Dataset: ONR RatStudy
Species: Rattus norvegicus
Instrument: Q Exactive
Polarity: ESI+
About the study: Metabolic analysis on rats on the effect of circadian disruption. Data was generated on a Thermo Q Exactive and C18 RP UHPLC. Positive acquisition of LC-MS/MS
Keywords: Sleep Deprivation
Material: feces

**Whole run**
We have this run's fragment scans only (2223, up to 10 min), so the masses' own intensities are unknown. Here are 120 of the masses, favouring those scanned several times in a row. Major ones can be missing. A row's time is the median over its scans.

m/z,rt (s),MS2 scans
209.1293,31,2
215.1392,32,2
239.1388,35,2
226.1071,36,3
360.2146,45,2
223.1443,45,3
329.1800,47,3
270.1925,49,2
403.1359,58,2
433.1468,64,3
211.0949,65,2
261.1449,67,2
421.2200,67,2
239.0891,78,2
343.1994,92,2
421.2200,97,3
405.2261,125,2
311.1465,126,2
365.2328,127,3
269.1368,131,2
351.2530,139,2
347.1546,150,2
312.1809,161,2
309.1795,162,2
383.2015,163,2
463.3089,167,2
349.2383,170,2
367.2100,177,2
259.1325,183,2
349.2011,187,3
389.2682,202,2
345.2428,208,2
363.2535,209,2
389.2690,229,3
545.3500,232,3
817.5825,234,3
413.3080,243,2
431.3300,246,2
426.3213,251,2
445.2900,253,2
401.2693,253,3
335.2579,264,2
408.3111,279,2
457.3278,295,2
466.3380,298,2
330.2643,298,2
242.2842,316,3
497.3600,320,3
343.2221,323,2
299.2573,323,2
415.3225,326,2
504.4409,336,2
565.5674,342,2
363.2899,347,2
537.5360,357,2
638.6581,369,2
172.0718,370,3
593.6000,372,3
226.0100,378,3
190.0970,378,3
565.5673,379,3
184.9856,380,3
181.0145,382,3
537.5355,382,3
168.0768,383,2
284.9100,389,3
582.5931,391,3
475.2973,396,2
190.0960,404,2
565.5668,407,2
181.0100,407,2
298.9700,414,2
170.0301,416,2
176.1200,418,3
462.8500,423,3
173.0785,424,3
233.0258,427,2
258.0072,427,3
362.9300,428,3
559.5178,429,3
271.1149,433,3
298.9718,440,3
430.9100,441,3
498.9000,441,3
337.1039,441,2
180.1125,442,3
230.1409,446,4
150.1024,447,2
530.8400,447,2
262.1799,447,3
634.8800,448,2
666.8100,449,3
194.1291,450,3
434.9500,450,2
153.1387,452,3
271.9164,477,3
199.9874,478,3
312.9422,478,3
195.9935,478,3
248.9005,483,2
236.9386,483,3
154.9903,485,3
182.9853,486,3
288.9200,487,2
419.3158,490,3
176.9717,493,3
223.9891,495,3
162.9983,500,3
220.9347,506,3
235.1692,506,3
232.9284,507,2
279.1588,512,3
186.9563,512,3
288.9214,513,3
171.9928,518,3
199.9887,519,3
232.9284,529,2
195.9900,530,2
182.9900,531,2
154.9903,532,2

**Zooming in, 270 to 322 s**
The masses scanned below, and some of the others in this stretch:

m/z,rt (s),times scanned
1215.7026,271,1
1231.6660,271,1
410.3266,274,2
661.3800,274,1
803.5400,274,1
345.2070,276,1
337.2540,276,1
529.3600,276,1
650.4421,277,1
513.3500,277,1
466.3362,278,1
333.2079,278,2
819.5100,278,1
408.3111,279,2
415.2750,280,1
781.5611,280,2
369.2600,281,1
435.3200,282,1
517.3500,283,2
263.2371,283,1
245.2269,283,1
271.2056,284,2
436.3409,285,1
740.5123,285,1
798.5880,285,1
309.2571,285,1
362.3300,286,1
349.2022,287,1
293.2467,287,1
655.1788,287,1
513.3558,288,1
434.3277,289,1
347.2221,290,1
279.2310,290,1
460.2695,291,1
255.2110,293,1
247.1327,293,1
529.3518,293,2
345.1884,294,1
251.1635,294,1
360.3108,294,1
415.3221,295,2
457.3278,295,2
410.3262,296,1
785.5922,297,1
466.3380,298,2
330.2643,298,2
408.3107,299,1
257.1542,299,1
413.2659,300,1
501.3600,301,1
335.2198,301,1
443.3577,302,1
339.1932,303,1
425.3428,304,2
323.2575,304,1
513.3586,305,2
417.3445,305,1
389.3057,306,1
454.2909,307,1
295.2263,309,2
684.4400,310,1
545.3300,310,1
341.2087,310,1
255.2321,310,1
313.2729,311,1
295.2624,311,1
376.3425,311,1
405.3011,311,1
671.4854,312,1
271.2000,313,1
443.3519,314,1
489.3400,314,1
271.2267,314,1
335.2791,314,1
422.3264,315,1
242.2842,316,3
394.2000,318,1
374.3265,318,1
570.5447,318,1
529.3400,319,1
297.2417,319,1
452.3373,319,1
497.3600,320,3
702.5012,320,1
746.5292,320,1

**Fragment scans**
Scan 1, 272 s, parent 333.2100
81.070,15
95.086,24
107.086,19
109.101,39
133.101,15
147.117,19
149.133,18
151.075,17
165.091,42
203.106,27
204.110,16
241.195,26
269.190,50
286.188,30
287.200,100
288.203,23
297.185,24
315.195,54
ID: Low-mass fragments fit 149.133 C11H17+, 147.117 C11H15+, 133.101 C10H13+, 109.101 C8H13+, 107.086 C8H11+, 95.086 C7H11+, 81.070 C6H9+.

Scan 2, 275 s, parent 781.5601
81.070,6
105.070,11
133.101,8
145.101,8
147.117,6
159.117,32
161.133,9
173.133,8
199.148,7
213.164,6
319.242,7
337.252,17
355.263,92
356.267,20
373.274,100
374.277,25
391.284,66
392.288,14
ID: Composition C48H77O8+; not identified further. Likely class: Steroids and steroid derivatives.
Assigned peaks: 391.284: C24H39O4+; 373.274: C24H37O3+; 355.263: C24H35O2+; 337.252: C24H33O+; 319.242: C24H31+; 213.164: C16H21+; 199.148: C15H19+; 173.133: C13H17+; 161.133: C12H17+; 159.117: C12H15+; 147.117: C11H15+; 145.101: C11H13+; 133.101: C10H13+; 105.070: C8H9+; 81.070: C6H9+

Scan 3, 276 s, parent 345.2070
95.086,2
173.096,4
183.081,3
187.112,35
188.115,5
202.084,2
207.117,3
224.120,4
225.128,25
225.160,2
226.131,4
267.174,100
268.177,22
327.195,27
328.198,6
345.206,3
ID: C21H29O4+; most likely C21H28O4 as [M+H]+. No structure assigned. Likely class: Prenol lipids.
Assigned peaks: 345.206: C21H29O4+ precursor; 327.195: C21H27O3+; 267.174: C19H23O+; 225.128: C16H17O+; 187.112: C13H15O+
Structure candidates for C21H28O4 [M+H]+, most likely first: COC(=O)C1(C)CCCC2(C)c3ccc(C(C)C)cc3C(=O)C(O)C12 0.14; Methyl 15-hydroxy-7-oxodehydroabietate, COC(=O)C1(C)CCCC2(C)c3ccc(C(C)(C)O)cc3C(=O)CC12 0.06; something else 0.80

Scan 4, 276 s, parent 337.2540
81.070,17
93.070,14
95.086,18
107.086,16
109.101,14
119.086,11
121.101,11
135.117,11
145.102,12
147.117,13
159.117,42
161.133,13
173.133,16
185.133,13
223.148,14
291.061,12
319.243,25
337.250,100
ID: Tentative composition C24H33O+. A better scan would help confirm this.
Assigned peaks: 337.250: C24H33O+ precursor; 319.243: C24H31+; 223.148: C17H19+; 185.133: C14H17+; 173.133: C13H17+; 161.133: C12H17+; 159.117: C12H15+; 147.117: C11H15+; 145.102: C11H13+; 135.117: C10H15+; 121.101: C9H13+; 119.086: C9H11+; 109.101: C8H13+; 107.086: C8H11+; 95.086: C7H11+; 93.070: C7H9+; 81.070: C6H9+

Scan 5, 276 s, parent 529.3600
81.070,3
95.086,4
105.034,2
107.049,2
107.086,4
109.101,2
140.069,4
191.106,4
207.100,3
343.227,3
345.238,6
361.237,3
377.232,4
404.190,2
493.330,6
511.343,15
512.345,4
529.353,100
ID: Low-mass fragments fit 109.101 C8H13+, 107.086 C8H11+, 95.086 C7H11+, 81.070 C6H9+.

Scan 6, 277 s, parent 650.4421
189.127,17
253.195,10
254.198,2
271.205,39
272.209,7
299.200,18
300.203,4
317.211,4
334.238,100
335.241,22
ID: Tentative composition C40H60NO6+. This ion alone may not settle the call.
Assigned peaks: 334.238: C20H32NO3+; 317.211: C20H29O3+; 299.200: C20H27O2+; 271.205: C19H27O+; 253.195: C19H25+; 189.127: C13H17O+

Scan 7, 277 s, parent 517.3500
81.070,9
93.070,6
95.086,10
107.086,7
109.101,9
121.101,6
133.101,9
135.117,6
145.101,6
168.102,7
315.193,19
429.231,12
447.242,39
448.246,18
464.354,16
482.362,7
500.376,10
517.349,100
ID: C29H50NaO6+; most likely C29H50O6 as [M+Na]+. No structure assigned. A better scan would help confirm this.
Assigned peaks: 517.349: C29H50NaO6+ precursor; 315.193: C18H28NaO3+; 145.101: C11H13+; 135.117: C10H15+; 133.101: C10H13+; 121.101: C9H13+; 109.101: C8H13+; 107.086: C8H11+; 95.086: C7H11+; 93.070: C7H9+; 81.070: C6H9+
Structure candidates for C29H50O6 [M+Na]+, most likely first: 28-homobrassinolide, CCC(C(C)C)C(O)C(O)C(C)C1CCC2C3COC(=O)C4CC(O)C(O)CC4(C)C3CCC12C 0.09; CC(C(O)C(O)C(C)C(C)(C)C)C1CCC2C3COC(=O)C4CC(O)C(O)CC4(C)C3CCC12C 0.04; something else 0.87

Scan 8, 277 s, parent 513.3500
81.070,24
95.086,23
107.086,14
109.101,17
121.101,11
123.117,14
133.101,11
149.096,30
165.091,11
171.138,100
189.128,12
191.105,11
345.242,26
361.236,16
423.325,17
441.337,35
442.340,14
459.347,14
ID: Low-mass fragments fit 133.101 C10H13+, 123.117 C9H15+, 121.101 C9H13+, 109.101 C8H13+, 107.086 C8H11+, 95.086 C7H11+, 81.070 C6H9+.

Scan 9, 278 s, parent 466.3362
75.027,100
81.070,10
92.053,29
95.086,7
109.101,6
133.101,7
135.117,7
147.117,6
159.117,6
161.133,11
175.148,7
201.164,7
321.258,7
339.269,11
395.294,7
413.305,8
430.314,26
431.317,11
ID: Tentatively CSCCNC(=O)CCC(C)C1CCC2C3CCC4CC(O)CCC4(C)C3CC(O)C12C or a related isomer (C27H47NO3S, [M+H]+). Likely class: Steroids and steroid derivatives. A better scan would help confirm this.
Assigned peaks: 430.314: C27H44NOS+; 339.269: C24H35O+; 321.258: C24H33+; 201.164: C15H21+; 175.148: C13H19+; 161.133: C12H17+; 159.117: C12H15+; 147.117: C11H15+; 135.117: C10H15+; 133.101: C10H13+; 109.101: C8H13+; 95.086: C7H11+; 92.053: C3H10NS+; 81.070: C6H9+; 75.027: C3H7S+
Structure candidates for C27H47NO3S [M+H]+, most likely first: CSCCNC(=O)CCC(C)C1CCC2C3CCC4CC(O)CCC4(C)C3CC(O)C12C 0.35; CSCCNC(=O)CCC(C)C1CCC2C3C(O)CC4CC(O)CCC4(C)C3CCC12C 0.15; something else 0.50

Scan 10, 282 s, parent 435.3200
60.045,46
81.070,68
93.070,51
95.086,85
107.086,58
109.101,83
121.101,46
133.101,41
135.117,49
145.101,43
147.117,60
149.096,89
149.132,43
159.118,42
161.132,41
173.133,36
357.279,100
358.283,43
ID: Tentative composition C25H43N2O4+.
Assigned peaks: 357.279: C24H37O2+; 173.133: C13H17+; 161.132: C12H17+; 159.118: C12H15+; 149.132: C11H17+; 149.096: C10H13O+; 147.117: C11H15+; 145.101: C11H13+; 135.117: C10H15+; 133.101: C10H13+; 121.101: C9H13+; 109.101: C8H13+; 107.086: C8H11+; 95.086: C7H11+; 93.070: C7H9+; 81.070: C6H9+; 60.045: C2H6NO+

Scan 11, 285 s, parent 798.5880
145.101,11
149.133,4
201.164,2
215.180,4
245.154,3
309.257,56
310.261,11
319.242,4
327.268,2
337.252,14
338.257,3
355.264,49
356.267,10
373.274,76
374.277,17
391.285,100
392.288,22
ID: Likely 12-Ketolithocholic acid, CC(CCC(=O)O)C1CCC2C3CCC4CC(O)CCC4(C)C3CC(=O)C12C or a close isomer (C24H38O4, [2M+NH4]+). Likely class: Steroids and steroid derivatives. This ion alone may not settle the call.
Assigned peaks: 391.285: C24H39O4+; 373.274: C24H37O3+; 355.264: C24H35O2+; 337.252: C24H33O+; 309.257: C23H33+; 215.180: C16H23+; 149.133: C11H17+; 145.101: C11H13+

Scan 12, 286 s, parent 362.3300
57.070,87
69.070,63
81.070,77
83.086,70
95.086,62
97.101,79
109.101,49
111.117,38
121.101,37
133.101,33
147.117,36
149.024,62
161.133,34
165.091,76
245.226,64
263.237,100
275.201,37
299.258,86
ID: Low-mass fragments fit 161.133 C12H17+, 147.117 C11H15+, 133.101 C10H13+, 121.101 C9H13+, 111.117 C8H15+, 109.101 C8H13+, 97.101 C7H13+, 95.086 C7H11+, 83.086 C6H11+, 81.070 C6H9+, 69.070 C5H9+, 57.070 C4H9+.

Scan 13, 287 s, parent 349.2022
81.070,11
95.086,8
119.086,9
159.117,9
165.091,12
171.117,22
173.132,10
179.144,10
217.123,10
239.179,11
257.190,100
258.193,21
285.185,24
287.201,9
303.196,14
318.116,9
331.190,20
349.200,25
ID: C20H29O5+; most likely C20H28O5 as [M+H]+. No structure assigned.
Assigned peaks: 349.200: C20H29O5+ precursor; 331.190: C20H27O4+; 303.196: C19H27O3+; 287.201: C19H27O2+; 285.185: C19H25O2+; 257.190: C18H25O+; 239.179: C18H23+; 217.123: C14H17O2+; 179.144: C12H19O+; 173.132: C13H17+; 171.117: C13H15+; 165.091: C10H13O2+; 159.117: C12H15+; 119.086: C9H11+; 95.086: C7H11+; 81.070: C6H9+
Structure candidates for C20H28O5 [M+H]+, most likely first: Gibberellin A14, C=C1CC23CC1CCC2C1(C)CCC(O)C(C)(C(=O)O)C1C3C(=O)O 0.29; something else 0.71

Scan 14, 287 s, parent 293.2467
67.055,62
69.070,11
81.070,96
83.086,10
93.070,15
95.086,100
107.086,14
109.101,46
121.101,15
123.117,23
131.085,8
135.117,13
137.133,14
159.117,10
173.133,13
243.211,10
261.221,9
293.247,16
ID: Composition C19H33O2+; not identified further. Likely class: Fatty Acyls.
Assigned peaks: 293.247: C19H33O2+ precursor; 261.221: C18H29O+; 243.211: C18H27+; 159.117: C12H15+; 137.133: C10H17+; 135.117: C10H15+; 131.085: C10H11+; 123.117: C9H15+; 121.101: C9H13+; 109.101: C8H13+; 107.086: C8H11+; 95.086: C7H11+; 93.070: C7H9+; 83.086: C6H11+; 81.070: C6H9+; 69.070: C5H9+; 67.055: C5H7+

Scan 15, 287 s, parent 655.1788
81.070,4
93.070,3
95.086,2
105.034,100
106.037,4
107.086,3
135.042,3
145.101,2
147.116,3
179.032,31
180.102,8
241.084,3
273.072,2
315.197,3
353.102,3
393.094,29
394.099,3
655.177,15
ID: C34H32NaO12+; most likely C34H32O12 as [M+Na]+. No structure assigned.
Assigned peaks: 655.177: C34H32NaO12+ precursor; 393.094: C20H18NaO7+; 179.032: C7H8NaO4+; 105.034: C7H5O+

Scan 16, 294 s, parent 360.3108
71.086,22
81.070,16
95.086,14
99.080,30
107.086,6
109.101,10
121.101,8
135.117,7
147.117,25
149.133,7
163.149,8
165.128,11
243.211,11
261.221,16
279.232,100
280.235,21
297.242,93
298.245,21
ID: C20H42NO4+; most likely C20H38O4 as [M+NH4]+. No structure assigned. Likely class: Fatty Acyls.
Assigned peaks: 297.242: C18H33O3+; 279.232: C18H31O2+; 261.221: C18H29O+; 243.211: C18H27+; 165.128: C11H17O+; 163.149: C12H19+; 149.133: C11H17+; 147.117: C11H15+; 135.117: C10H15+; 121.101: C9H13+; 109.101: C8H13+; 107.086: C8H11+; 99.080: C6H11O+; 95.086: C7H11+; 81.070: C6H9+; 71.086: C5H11+

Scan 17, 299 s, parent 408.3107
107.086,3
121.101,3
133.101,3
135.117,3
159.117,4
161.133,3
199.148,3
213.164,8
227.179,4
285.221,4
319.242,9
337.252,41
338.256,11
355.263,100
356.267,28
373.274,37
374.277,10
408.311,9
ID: Composition C24H42NO4+; not identified further. Likely class: Steroids and steroid derivatives.
Assigned peaks: 408.311: C24H42NO4+ precursor; 373.274: C24H37O3+; 355.263: C24H35O2+; 337.252: C24H33O+; 319.242: C24H31+; 213.164: C16H21+; 159.117: C12H15+

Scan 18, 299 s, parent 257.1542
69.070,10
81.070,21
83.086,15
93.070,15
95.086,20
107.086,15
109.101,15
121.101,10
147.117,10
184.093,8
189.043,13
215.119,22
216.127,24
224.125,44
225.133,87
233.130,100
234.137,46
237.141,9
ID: Low-mass fragments fit 147.117 C11H15+, 121.101 C9H13+, 109.101 C8H13+, 107.086 C8H11+, 95.086 C7H11+, 93.070 C7H9+, 83.086 C6H11+, 81.070 C6H9+, 69.070 C5H9+.

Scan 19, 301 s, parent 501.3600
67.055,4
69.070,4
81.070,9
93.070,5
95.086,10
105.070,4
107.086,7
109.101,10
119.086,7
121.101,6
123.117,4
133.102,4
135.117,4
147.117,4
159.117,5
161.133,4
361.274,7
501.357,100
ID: Precursor ion composition C31H49O5+; no structure assigned.
Assigned peaks: 501.357: C31H49O5+ precursor; 361.274: C23H37O3+; 161.133: C12H17+; 159.117: C12H15+; 147.117: C11H15+; 135.117: C10H15+; 133.102: C10H13+; 123.117: C9H15+; 121.101: C9H13+; 119.086: C9H11+; 109.101: C8H13+; 107.086: C8H11+; 105.070: C8H9+; 95.086: C7H11+; 93.070: C7H9+; 81.070: C6H9+; 69.070: C5H9+; 67.055: C5H7+

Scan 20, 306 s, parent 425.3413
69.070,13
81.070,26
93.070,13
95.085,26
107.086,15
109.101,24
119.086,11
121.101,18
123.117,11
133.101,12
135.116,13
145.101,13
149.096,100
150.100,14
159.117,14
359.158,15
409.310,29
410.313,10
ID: Composition C29H45O2+; not identified further.
Assigned peaks: 409.310: C28H41O2+; 159.117: C12H15+; 149.096: C10H13O+; 145.101: C11H13+; 135.116: C10H15+; 133.101: C10H13+; 123.117: C9H15+; 121.101: C9H13+; 119.086: C9H11+; 109.101: C8H13+; 107.086: C8H11+; 95.085: C7H11+; 93.070: C7H9+; 81.070: C6H9+; 69.070: C5H9+

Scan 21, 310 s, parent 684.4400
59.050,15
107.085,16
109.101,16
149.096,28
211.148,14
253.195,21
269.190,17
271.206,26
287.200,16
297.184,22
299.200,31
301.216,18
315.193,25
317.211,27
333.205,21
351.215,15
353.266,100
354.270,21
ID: Low-mass fragments fit 109.101 C8H13+, 107.085 C8H11+, 59.050 C3H7O+.

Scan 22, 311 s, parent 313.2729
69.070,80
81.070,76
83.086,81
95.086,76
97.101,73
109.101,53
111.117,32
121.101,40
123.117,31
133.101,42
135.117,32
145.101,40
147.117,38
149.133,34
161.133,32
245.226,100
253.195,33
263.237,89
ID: Composition C19H37O3+; not identified further. Possibly formed in the source.
Assigned peaks: 263.237: C18H31O+; 245.226: C18H29+; 161.133: C12H17+; 149.133: C11H17+; 147.117: C11H15+; 145.101: C11H13+; 135.117: C10H15+; 133.101: C10H13+; 123.117: C9H15+; 121.101: C9H13+; 111.117: C8H15+; 109.101: C8H13+; 97.101: C7H13+; 95.086: C7H11+; 83.086: C6H11+; 81.070: C6H9+; 69.070: C5H9+

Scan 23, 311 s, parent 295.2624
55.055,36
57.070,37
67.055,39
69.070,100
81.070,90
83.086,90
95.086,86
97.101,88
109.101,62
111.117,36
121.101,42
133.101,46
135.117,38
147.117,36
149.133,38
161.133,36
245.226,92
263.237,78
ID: Composition C19H35O2+; not identified further. Likely class: Fatty Acyls.
Assigned peaks: 263.237: C18H31O+; 245.226: C18H29+; 161.133: C12H17+; 149.133: C11H17+; 147.117: C11H15+; 135.117: C10H15+; 133.101: C10H13+; 121.101: C9H13+; 111.117: C8H15+; 109.101: C8H13+; 97.101: C7H13+; 95.086: C7H11+; 83.086: C6H11+; 81.070: C6H9+; 69.070: C5H9+; 67.055: C5H7+; 57.070: C4H9+; 55.055: C4H7+

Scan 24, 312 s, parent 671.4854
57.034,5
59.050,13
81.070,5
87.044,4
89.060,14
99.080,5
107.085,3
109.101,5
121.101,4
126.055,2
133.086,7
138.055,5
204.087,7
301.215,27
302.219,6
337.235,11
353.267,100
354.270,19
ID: Candidate ion formulas, none certain: C36H67N2O9+, score 0.09. Low-mass fragments fit 109.101 C8H13+, 89.060 C4H9O2+, 59.050 C3H7O+.

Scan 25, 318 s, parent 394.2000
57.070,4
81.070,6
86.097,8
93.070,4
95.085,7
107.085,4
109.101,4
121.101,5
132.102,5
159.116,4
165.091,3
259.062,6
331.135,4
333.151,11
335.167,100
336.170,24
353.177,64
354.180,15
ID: Low-mass fragments fit 95.085 C7H11+, 86.097 C5H12N+, 81.070 C6H9+.

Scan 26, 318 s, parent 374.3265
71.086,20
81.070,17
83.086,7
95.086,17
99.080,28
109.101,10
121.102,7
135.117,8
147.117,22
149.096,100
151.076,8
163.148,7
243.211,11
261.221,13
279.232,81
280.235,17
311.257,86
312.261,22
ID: C21H44NO4+; most likely C21H40O4 as [M+NH4]+. No structure assigned.
Assigned peaks: 311.257: C19H35O3+; 279.232: C18H31O2+; 261.221: C18H29O+; 243.211: C18H27+; 163.148: C12H19+; 151.076: C9H11O2+; 149.096: C10H13O+; 147.117: C11H15+; 135.117: C10H15+; 121.102: C9H13+; 109.101: C8H13+; 99.080: C6H11O+; 95.086: C7H11+; 83.086: C6H11+; 81.070: C6H9+; 71.086: C5H11+

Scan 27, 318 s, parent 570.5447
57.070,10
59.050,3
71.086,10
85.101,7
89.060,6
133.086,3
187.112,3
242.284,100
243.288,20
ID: Tentative composition C35H72NO4+.
Assigned peaks: 242.284: C16H36N+; 85.101: C6H13+; 71.086: C5H11+; 57.070: C4H9+

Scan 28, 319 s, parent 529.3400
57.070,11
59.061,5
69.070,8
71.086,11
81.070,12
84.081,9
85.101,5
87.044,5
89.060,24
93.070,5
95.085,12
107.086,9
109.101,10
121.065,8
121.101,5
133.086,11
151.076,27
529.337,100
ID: Candidate ion formulas, none certain: C27H50N2O6P+, score 0.12. Low-mass fragments fit 121.101 C9H13+, 109.101 C8H13+, 107.086 C8H11+, 95.085 C7H11+, 93.070 C7H9+, 89.060 C4H9O2+, 87.044 C4H7O2+, 85.101 C6H13+, 84.081 C5H10N+, 81.070 C6H9+, 71.086 C5H11+, 69.070 C5H9+, 59.061 C2H7N2+, 57.070 C4H9+.

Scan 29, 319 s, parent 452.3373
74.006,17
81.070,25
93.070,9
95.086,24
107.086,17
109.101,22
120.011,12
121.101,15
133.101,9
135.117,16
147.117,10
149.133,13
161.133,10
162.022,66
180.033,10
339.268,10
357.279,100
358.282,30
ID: C26H46NO5+; most likely C26H42O5 as [M+NH4]+. No structure assigned. Likely class: Steroids and steroid derivatives. A better scan would help confirm this.
Assigned peaks: 357.279: C24H37O2+; 339.268: C24H35O+; 161.133: C12H17+; 149.133: C11H17+; 147.117: C11H15+; 135.117: C10H15+; 133.101: C10H13+; 121.101: C9H13+; 109.101: C8H13+; 107.086: C8H11+; 95.086: C7H11+; 93.070: C7H9+; 81.070: C6H9+
Structure candidates for C26H42O5 [M+NH4]+, most likely first: CC(=O)OC1CC2CC(O)CCC2(C)C2CCC3(C)C(C(C)CCC(=O)O)CCC3C12 0.10; CC(=O)OC1CC2C(CCC3CC(O)CCC32C)C2CCC(C(C)CCC(=O)O)C12C 0.05; something else 0.85

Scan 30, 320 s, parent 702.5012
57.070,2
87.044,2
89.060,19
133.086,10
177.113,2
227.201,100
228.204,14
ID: Likely CCCCCCCCCCCC(=O)OCCOCCOCCOCCOCCOCCOCCOCCOCCOCCOCCO or a close isomer (C34H68O13, [M+NH4]+). Likely class: Fatty Acyls.
Assigned peaks: 227.201: C14H27O2+; 133.086: C6H13O3+; 89.060: C4H9O2+

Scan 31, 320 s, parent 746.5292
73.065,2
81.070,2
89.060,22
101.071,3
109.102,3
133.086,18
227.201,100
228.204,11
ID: Tentatively CCCCCCCCCCCC(=O)OCCOCCOCCOCCOCCOCCOCCOCCOCCOCCOCCOCCO or a related isomer (C36H72O14, [M+NH4]+). Likely class: Fatty Acyls.
Assigned peaks: 227.201: C14H27O2+; 133.086: C6H13O3+; 89.060: C4H9O2+

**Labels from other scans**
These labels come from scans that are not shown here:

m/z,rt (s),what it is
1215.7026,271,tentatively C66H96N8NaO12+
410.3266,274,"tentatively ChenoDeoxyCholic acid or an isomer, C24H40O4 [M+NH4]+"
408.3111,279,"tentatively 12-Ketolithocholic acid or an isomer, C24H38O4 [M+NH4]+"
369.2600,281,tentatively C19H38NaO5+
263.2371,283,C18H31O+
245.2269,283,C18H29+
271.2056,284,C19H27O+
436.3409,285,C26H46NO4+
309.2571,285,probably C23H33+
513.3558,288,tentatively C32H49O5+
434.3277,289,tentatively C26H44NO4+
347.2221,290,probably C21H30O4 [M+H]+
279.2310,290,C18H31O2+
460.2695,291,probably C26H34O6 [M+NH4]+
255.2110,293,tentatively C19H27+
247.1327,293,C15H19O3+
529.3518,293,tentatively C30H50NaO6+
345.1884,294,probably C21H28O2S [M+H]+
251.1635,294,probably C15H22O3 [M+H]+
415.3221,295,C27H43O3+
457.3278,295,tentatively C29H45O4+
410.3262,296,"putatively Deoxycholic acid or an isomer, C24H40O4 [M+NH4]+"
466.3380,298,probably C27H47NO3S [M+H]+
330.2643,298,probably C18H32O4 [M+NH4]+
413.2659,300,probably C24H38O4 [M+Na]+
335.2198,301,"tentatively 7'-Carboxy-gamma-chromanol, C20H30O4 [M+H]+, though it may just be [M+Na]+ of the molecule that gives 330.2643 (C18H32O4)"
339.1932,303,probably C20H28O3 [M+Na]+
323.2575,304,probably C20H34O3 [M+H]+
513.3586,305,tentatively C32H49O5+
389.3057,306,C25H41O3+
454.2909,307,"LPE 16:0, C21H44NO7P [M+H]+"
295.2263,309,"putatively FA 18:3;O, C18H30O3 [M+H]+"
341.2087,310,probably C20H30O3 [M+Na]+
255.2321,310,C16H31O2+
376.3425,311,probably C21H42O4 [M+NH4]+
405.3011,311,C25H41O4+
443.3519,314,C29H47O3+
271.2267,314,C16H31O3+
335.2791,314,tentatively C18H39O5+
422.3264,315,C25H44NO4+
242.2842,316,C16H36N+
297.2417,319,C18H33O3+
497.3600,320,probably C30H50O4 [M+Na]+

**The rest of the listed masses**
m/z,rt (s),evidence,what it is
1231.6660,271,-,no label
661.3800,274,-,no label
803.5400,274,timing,probably [2M+Na]+ of the molecule that gives 408.3111 (tentatively 12-Ketolithocholic acid or an isomer)
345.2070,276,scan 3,probably C21H28O4 [M+H]+
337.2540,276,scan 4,tentatively C24H33O+
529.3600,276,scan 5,no label
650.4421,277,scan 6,tentatively C40H60NO6+
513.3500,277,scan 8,no label
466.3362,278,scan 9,"tentatively CSCCNC(=O)CCC(C)C1CCC2C3CCC4CC(O)CCC4(C)C3CC(O)C12C or an isomer, C27H47NO3S [M+H]+"
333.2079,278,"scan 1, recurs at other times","no label (perhaps background, or a peak's tail)"
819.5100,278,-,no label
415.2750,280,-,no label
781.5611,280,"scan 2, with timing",probably [2M+H]+ of the molecule that gives 798.5880 (likely 12-Ketolithocholic acid or an isomer)
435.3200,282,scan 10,tentatively C25H43N2O4+
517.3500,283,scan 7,probably C29H50O6 [M+Na]+
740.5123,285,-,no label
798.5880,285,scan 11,"likely 12-Ketolithocholic acid or an isomer, C24H38O4 [2M+NH4]+"
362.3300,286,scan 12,no label
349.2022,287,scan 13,probably C20H28O5 [M+H]+
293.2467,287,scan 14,C19H33O2+
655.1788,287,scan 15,probably C34H32O12 [M+Na]+
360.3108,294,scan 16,probably C20H38O4 [M+NH4]+
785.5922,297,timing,probably [2M+H]+ of the molecule that gives 410.3262 (putatively Deoxycholic acid or an isomer)
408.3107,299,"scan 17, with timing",probably [M+NH4]+ of the molecule that gives 413.2659 (C24H38O4)
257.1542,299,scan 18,no label
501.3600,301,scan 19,C31H49O5+
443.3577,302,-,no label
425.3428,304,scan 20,C29H45O2+
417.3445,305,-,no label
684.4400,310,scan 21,no label
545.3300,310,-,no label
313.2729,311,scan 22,C19H37O3+
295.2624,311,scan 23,C19H35O2+
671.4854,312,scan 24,no label
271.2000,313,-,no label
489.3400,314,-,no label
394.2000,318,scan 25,no label
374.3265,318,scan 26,probably C21H40O4 [M+NH4]+
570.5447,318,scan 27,tentatively C35H72NO4+
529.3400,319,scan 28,no label
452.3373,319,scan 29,probably C26H42O5 [M+NH4]+
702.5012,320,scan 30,"likely CCCCCCCCCCCC(=O)OCCOCCOCCOCCOCCOCCOCCOCCOCCOCCOCCO or an isomer, C34H68O13 [M+NH4]+, usually a lab contaminant"
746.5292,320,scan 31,"tentatively CCCCCCCCCCCC(=O)OCCOCCOCCOCCOCCOCCOCCOCCOCCOCCOCCOCCO or an isomer, C36H72O14 [M+NH4]+, usually a lab contaminant"

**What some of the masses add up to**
- At 279 s, 2 masses probably come from one molecule, tentatively 12-Ketolithocholic acid or an isomer (C24H38O4): 408.3111 [M+NH4]+ and 803.5400 [2M+Na]+.
- At 285 s, 2 masses probably come from one molecule, likely 12-Ketolithocholic acid or an isomer (C24H38O4): 798.5880 [2M+NH4]+ and 781.5611 [2M+H]+.
- At 296 s, 2 masses probably come from one molecule, putatively Deoxycholic acid or an isomer (C24H40O4): 410.3262 [M+NH4]+ and 785.5922 [2M+H]+.
- At 300 s, 2 masses probably come from one molecule, C24H38O4: 413.2659 [M+Na]+ and 408.3107 [M+NH4]+.